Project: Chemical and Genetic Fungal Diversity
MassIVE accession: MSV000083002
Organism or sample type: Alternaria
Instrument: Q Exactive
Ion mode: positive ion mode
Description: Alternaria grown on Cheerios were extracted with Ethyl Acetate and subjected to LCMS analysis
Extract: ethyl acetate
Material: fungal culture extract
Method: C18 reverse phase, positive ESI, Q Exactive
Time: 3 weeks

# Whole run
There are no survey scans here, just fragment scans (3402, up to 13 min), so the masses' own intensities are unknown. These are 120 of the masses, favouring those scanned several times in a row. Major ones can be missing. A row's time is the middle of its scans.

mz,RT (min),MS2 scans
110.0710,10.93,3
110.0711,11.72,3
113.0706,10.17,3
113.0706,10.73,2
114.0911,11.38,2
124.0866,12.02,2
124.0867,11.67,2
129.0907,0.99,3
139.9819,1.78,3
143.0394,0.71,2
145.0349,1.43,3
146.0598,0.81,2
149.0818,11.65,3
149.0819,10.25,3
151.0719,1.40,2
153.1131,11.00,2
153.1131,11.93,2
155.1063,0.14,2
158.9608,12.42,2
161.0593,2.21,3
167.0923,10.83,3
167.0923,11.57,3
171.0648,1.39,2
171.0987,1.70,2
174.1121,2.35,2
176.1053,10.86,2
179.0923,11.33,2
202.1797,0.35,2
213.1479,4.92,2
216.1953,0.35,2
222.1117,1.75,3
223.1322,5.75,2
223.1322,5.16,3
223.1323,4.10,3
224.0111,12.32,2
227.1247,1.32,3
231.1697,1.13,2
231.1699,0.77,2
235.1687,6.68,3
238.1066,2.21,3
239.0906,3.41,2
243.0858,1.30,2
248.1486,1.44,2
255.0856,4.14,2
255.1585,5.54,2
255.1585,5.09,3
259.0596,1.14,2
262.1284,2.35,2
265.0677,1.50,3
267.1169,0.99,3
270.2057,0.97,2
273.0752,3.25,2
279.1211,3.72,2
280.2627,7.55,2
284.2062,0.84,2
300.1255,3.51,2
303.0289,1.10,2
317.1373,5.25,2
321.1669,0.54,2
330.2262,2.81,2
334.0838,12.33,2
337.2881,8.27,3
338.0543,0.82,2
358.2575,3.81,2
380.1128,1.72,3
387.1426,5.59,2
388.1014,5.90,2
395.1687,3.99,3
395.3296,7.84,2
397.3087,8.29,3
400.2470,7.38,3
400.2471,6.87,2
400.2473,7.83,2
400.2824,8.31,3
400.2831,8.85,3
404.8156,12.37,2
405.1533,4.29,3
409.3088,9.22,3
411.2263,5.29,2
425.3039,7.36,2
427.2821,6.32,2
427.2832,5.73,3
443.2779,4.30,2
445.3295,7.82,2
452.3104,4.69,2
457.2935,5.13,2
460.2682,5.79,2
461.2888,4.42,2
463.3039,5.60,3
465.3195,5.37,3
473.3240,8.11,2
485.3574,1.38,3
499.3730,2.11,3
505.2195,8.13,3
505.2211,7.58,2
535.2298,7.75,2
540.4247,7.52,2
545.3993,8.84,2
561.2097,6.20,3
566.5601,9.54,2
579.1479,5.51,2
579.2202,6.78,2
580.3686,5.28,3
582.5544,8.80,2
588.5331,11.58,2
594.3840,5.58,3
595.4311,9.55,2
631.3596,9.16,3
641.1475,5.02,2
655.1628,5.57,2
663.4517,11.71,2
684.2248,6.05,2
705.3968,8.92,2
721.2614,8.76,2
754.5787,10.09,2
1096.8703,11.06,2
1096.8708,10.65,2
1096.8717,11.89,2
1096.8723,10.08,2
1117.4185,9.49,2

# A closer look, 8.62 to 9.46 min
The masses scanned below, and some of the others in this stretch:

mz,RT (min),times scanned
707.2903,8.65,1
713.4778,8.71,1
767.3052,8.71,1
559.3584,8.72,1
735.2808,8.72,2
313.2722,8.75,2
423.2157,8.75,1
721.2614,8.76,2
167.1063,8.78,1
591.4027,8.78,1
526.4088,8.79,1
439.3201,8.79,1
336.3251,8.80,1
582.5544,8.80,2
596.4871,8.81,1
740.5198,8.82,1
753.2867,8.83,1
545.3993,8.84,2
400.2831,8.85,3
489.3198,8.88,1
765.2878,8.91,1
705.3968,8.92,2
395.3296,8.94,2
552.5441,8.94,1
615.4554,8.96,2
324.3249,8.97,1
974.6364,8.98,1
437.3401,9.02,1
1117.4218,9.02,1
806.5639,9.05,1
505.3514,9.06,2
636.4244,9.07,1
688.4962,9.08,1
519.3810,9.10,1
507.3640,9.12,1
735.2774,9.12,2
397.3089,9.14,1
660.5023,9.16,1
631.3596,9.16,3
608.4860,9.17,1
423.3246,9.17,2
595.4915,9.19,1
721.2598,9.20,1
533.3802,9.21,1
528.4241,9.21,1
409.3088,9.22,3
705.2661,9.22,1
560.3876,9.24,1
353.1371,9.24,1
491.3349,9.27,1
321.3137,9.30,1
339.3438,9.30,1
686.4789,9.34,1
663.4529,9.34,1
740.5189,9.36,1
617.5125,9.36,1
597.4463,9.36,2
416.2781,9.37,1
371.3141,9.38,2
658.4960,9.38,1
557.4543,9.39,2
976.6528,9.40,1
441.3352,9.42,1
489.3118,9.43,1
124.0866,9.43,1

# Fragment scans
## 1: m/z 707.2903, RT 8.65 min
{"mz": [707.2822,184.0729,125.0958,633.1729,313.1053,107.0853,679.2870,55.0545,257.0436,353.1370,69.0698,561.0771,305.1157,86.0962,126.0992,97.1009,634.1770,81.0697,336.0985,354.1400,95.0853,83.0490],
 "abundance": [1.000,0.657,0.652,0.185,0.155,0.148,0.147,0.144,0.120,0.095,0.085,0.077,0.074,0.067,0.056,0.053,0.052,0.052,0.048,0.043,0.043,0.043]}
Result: Low-mass fragments fit 125.0958 C8H13O+, 107.0853 C8H11+, 86.0962 C5H12N+, 69.0698 C5H9+, 55.0545 C4H7+. No confident formula. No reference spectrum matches.

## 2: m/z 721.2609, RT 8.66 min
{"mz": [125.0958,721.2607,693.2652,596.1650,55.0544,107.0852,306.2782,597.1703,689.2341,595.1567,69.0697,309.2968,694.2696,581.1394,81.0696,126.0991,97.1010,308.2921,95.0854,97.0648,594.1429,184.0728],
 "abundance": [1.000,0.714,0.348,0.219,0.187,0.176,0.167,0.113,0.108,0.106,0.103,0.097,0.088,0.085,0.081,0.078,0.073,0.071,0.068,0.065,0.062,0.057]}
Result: Losses from the precursor: CO to 693.2652, CH4O to 689.2341. Low-mass fragments fit 125.0958 C8H13O+, 107.0852 C8H11+, 81.0696 C6H9+, 69.0697 C5H9+, 55.0544 C4H7+. Candidate ion formulas, none certain: C37H41N2O13+, score 0.19. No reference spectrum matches.

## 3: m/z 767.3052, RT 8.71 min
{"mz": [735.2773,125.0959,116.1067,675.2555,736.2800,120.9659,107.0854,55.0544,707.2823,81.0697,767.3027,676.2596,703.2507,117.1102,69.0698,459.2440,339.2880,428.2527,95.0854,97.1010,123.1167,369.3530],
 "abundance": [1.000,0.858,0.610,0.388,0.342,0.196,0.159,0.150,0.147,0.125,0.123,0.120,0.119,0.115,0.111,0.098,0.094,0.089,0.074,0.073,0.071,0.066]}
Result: Losses from the precursor: CH4O to 735.2773. Low-mass fragments fit 125.0959 C8H13O+, 116.1067 C6H14NO+, 107.0854 C8H11+, 81.0697 C6H9+, 55.0544 C4H7+. No confident formula. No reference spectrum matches.

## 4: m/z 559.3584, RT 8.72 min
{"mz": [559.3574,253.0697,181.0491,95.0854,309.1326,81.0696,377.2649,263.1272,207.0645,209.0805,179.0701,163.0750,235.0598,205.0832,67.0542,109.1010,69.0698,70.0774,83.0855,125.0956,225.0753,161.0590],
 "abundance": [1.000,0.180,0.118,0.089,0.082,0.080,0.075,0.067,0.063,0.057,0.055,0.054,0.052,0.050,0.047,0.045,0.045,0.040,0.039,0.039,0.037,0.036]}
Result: Tentative composition C31H52NaO7+. Another ion of the same compound would help confirm this.

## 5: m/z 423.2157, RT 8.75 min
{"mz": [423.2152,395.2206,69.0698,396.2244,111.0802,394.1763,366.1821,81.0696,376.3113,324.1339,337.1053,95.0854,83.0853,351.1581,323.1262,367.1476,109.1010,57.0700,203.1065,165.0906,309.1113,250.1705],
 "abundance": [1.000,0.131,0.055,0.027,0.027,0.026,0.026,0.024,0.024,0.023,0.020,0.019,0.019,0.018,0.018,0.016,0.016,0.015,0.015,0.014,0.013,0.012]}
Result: Losses from the precursor: CO to 395.2206. Fragments: 395.2206 C25H31O4+, 337.1053 C20H17O5+, 111.0802 C7H11O+, 95.0854 C7H11+, 81.0696 C6H9+, 69.0698 C5H9+. Tentative composition C26H31O5+.

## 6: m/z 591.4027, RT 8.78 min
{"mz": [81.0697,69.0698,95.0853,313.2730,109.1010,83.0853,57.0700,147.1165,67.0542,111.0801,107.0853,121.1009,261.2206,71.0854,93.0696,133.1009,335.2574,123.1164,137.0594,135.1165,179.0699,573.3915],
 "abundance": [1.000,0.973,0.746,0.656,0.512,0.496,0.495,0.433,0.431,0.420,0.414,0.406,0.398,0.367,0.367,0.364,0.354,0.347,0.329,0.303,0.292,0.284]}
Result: Fragments: 95.0853 C7H11+, 81.0697 C6H9+, 69.0698 C5H9+. Tentative composition C38H55O5+.

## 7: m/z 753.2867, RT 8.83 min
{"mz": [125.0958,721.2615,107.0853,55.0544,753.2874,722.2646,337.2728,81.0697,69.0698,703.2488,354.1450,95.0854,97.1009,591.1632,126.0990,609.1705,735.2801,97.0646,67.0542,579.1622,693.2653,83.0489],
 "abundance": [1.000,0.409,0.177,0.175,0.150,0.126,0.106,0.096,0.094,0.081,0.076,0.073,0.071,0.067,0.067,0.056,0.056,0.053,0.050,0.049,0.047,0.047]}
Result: Losses from the precursor: CH4O to 721.2615. Low-mass fragments fit 125.0958 C8H13O+, 107.0853 C8H11+, 81.0697 C6H9+, 69.0698 C5H9+, 55.0544 C4H7+. Candidate ion formulas, none certain: C41H46NaO12+, score 0.13. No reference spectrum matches.

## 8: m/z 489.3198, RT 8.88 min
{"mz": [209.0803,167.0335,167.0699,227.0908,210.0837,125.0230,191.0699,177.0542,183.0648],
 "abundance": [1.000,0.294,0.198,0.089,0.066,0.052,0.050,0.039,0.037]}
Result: Tentative composition C29H45O6+.

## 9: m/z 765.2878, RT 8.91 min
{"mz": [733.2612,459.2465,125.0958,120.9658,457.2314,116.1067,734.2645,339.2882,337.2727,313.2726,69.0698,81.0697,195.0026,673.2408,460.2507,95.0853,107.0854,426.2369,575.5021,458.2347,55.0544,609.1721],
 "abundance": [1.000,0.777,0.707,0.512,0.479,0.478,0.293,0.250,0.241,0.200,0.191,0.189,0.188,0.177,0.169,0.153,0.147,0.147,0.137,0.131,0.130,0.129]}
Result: Losses from the precursor: CH4O to 733.2612. Low-mass fragments fit 125.0958 C8H13O+, 116.1067 C6H14NO+, 95.0853 C7H11+, 81.0697 C6H9+, 69.0698 C5H9+. No confident formula. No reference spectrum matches.

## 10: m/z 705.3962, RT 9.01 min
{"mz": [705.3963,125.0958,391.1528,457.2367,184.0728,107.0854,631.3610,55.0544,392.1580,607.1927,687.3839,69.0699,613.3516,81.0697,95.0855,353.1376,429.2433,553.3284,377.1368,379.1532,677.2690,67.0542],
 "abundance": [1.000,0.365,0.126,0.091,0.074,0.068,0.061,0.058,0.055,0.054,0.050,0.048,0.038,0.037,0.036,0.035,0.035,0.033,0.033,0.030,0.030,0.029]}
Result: Low-mass fragments fit 125.0958 C8H13O+, 107.0854 C8H11+, 81.0697 C6H9+, 69.0699 C5H9+, 55.0544 C4H7+. Candidate ion formulas, none certain: C34H61N2O11S+, score 0.38. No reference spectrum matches.

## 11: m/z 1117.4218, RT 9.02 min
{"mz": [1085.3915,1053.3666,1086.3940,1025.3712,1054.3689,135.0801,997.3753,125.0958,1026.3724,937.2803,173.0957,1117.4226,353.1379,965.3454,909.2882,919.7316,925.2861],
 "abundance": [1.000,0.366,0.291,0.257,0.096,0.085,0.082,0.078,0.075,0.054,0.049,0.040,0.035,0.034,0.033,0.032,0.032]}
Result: Low-mass fragments fit 135.0801 C9H11O+, 125.0958 C8H13O+. No confident formula. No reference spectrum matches.

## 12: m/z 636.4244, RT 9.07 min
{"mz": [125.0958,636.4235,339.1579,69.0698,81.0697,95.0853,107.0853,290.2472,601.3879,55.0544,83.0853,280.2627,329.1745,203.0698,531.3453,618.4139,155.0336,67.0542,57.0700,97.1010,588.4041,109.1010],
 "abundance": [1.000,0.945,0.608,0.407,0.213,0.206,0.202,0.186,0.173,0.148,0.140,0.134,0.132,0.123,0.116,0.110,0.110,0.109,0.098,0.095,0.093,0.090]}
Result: Losses from the precursor: H2O to 618.4139, H2O + NH3 to 601.3879. Low-mass fragments fit 125.0958 C8H13O+, 107.0853 C8H11+, 95.0853 C7H11+, 81.0697 C6H9+, 69.0698 C5H9+. Candidate ion formulas, none certain: C39H58NO6+, score 0.88. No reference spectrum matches.

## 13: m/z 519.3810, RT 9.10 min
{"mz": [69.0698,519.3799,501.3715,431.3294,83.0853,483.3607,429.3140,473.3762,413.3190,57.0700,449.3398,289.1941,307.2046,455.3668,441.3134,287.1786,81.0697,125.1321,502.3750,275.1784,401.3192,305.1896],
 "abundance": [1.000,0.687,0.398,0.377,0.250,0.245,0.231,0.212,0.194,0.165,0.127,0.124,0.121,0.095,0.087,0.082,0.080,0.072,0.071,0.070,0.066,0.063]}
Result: Tentative composition C35H51O3+.

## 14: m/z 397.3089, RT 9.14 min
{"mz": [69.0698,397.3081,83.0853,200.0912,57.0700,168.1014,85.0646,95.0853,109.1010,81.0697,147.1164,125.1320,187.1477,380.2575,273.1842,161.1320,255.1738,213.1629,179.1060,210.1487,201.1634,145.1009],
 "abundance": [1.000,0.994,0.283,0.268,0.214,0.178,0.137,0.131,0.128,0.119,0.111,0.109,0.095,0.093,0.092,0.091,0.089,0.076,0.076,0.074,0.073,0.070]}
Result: Tentative composition C27H41O2+. Another ion of the same compound would help confirm this.

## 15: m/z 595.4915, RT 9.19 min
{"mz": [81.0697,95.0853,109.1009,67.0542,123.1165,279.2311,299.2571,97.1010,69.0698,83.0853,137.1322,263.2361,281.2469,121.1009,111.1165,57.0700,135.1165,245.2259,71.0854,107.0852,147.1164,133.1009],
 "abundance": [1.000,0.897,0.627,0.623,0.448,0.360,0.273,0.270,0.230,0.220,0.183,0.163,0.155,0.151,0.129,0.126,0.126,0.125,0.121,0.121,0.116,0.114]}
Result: Tentative composition C36H67O6+.

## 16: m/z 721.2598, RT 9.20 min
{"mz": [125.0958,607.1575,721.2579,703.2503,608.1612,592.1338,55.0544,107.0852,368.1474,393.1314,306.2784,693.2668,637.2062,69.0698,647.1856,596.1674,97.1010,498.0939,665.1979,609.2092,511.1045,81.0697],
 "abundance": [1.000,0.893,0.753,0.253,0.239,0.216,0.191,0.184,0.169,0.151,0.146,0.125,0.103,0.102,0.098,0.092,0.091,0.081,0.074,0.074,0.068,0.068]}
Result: Losses from the precursor: H2O to 703.2503, CO to 693.2668. Low-mass fragments fit 125.0958 C8H13O+, 107.0852 C8H11+, 97.1010 C7H13+, 69.0698 C5H9+, 55.0544 C4H7+. Candidate ion formulas, none certain: C34H42FN2O14+, score 0.62; C37H41N2O13+, score 0.25. Top candidate: [M+H]+ of C34H41FN2O14. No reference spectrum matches.

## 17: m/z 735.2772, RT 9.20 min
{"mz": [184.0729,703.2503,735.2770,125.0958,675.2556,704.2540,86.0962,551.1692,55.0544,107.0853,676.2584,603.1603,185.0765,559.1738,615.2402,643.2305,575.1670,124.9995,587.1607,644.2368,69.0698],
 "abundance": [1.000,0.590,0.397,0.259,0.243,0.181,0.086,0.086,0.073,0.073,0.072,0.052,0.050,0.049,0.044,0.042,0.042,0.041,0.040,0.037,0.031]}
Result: Losses from the precursor: CH4O to 703.2503, C2H4O2 to 675.2556. Low-mass fragments fit 125.0958 C8H13O+, 107.0853 C8H11+, 86.0962 C5H12N+, 55.0544 C4H7+. No confident formula. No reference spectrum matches.

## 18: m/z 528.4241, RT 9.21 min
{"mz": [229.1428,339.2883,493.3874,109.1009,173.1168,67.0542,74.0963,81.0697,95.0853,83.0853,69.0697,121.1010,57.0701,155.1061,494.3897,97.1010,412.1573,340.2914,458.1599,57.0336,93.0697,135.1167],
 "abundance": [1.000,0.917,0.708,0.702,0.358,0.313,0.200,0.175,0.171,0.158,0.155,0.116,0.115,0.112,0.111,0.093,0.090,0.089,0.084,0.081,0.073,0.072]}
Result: Assigned product ions: 493.3874 C30H53O5+, 339.2883 C21H39O3+, 229.1428 C12H21O4+, 109.1009 C8H13+. Likely formula C30H54O6 ([M+NH4]+, ion C30H58NO6+). Class: Glycerolipids.

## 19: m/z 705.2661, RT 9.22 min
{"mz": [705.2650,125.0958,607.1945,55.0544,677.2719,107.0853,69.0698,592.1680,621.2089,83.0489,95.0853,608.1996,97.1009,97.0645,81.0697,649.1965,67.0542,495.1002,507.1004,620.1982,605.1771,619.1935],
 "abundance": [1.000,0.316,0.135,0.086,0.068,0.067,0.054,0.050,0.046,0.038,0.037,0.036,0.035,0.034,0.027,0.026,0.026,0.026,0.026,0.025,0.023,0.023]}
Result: Losses from the precursor: CO to 677.2719. Low-mass fragments fit 125.0958 C8H13O+, 107.0853 C8H11+, 83.0489 C5H7O+, 69.0698 C5H9+, 55.0544 C4H7+. No confident formula. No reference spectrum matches.

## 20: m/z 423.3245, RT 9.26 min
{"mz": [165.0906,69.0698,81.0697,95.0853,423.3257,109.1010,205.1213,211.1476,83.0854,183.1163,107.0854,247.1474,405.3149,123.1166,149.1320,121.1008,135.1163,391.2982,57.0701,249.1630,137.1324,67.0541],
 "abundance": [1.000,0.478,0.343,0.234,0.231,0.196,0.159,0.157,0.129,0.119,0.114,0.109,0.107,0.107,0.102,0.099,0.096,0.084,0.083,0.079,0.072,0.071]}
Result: Tentative composition C29H43O2+. Class: Prenol lipids.
Structure candidates, most likely first:
CC(C)=CCCC(C)=CC=CC(C)=CCCC1(C)CCc2c(C)c(O)c(C)c(C)c2O1 as [M+H]+ 0.13
Vatiquinone, CC(C)=CCCC(C)=CCCC(C)=CCCC(C)(O)CCC1=C(C)C(=O)C(C)=C(C)C1=O as [M+H-H2O]+ 0.07
not listed 0.80

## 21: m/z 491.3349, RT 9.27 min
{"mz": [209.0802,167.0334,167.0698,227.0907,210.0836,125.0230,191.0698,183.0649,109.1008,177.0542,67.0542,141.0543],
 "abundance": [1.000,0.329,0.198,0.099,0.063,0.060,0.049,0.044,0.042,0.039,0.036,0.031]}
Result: Fragments: 227.0907 C11H15O5+, 209.0802 C11H13O4+, 167.0698 C9H11O3+, 167.0334 C8H7O4+. The ion is C29H47O6+.

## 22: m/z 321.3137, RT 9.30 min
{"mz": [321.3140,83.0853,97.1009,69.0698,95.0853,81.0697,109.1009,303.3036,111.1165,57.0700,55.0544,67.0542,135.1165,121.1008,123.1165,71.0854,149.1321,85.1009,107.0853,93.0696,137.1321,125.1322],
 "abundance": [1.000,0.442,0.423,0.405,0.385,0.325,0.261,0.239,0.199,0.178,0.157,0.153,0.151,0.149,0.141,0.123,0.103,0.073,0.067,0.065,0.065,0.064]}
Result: Assigned product ions: 97.1009 C7H13+, 83.0853 C6H11+, 69.0698 C5H9+. The ion is C22H41O+. Class: Fatty Acyls.

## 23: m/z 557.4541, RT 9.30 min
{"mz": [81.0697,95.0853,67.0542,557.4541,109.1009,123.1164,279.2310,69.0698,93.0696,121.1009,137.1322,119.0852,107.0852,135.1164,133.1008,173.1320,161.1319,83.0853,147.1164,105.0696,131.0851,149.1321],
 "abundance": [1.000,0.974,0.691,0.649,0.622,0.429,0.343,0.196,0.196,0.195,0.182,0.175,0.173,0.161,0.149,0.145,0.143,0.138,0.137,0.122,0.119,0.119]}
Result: The ion is C36H61O4+. Class: Fatty Acyls.

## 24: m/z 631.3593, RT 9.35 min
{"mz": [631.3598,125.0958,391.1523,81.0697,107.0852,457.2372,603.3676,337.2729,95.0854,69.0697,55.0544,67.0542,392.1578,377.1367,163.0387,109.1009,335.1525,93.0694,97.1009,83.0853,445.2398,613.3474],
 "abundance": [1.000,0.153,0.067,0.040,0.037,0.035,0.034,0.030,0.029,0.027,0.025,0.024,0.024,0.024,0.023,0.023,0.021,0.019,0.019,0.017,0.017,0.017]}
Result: Losses from the precursor: H2O to 613.3474. Candidate ion formulas, none certain: C39H51O7+, score 0.60. Top candidate: [M+H]+ of C39H50O7. Under C39H51O7+: assigned product ions: 391.1523 C24H23O5+, 125.0958 C8H13O+, 81.0697 C6H9+. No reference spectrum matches.

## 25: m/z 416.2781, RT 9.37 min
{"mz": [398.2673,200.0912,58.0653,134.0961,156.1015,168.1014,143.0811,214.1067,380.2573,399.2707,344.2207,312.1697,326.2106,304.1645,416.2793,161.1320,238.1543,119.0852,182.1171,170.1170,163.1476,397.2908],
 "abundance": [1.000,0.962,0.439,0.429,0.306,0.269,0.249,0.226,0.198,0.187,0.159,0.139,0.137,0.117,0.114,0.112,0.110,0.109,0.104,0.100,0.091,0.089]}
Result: Fragments: 398.2673 C25H36NO3+, 200.0912 C9H14NO4+, 168.1014 C9H14NO2+, 156.1015 C8H14NO2+, 134.0961 C9H12N+, 58.0653 C3H8N+. Likely formula C25H37NO4 ([M+H]+, ion C25H38NO4+).
Structure candidates for C25H37NO4 [M+H]+, most likely first:
CC1CC(C)C2C(C=CC(C3(C)OC3C)C2C(=O)C2=C(O)C(C(C)C)N(C)C2=O)C1 0.27
not listed 0.73

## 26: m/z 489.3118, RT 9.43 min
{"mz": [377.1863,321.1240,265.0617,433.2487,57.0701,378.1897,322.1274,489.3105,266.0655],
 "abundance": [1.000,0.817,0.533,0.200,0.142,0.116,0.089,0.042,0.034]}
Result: Likely formula C29H45O4P ([M+H]+, ion C29H46O4P+). Class: Organic phosphoric acids and derivatives.

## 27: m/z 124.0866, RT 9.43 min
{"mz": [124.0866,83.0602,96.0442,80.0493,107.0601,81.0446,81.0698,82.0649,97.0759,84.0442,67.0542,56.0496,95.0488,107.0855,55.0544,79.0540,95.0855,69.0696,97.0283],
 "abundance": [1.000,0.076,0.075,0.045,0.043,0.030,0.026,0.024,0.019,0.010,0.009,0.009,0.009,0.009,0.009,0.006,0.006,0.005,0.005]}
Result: The ion is C6H10N3+. Class: Diazines.

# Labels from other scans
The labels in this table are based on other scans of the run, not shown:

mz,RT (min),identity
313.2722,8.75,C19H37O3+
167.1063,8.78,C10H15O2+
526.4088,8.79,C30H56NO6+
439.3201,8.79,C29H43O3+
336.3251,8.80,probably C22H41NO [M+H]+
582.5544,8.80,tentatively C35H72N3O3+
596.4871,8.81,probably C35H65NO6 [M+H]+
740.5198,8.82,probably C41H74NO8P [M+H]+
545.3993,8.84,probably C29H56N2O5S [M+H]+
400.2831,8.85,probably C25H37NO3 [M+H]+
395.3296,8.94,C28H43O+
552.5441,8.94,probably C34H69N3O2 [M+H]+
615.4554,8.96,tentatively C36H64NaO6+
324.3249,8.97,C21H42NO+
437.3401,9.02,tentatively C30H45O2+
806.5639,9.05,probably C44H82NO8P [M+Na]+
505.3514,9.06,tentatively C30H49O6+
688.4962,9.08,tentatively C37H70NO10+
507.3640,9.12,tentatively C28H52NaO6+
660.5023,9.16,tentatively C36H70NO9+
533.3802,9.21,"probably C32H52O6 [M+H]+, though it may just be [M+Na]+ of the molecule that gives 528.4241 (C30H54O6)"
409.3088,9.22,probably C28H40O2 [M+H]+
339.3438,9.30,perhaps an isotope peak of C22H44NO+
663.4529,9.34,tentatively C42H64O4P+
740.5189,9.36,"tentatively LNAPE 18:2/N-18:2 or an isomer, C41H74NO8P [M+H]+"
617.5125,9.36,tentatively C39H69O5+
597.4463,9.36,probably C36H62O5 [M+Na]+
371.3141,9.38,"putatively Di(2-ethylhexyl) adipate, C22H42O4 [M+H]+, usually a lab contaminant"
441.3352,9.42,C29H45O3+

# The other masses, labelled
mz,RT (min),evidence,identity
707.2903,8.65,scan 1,unknown
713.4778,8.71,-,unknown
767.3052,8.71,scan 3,unknown
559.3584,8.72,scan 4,tentatively C31H52NaO7+
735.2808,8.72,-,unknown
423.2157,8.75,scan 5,tentatively C26H31O5+
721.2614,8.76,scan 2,unknown
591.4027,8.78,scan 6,tentatively C38H55O5+
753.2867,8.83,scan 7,unknown
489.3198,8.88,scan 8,tentatively C29H45O6+
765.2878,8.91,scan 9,unknown
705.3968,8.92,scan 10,unknown
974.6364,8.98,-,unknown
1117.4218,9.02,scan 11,unknown
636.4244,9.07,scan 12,unknown
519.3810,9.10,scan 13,tentatively C35H51O3+
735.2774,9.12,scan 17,unknown
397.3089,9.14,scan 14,tentatively C27H41O2+
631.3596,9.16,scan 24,unknown
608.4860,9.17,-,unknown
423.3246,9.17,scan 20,tentatively C29H43O2+
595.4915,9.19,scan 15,tentatively C36H67O6+
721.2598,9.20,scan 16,unknown
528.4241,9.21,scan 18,probably C30H54O6 [M+NH4]+
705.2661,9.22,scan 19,unknown
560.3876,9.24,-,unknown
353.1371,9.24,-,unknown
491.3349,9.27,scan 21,C29H47O6+
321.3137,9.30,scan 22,C22H41O+
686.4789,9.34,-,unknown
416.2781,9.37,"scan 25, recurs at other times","probably C25H37NO4 [M+H]+ (perhaps background, or a peak's tail)"
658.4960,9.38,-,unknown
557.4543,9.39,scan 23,C36H61O4+
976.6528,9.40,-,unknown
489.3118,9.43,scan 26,probably C29H45O4P [M+H]+
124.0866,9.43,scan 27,C6H10N3+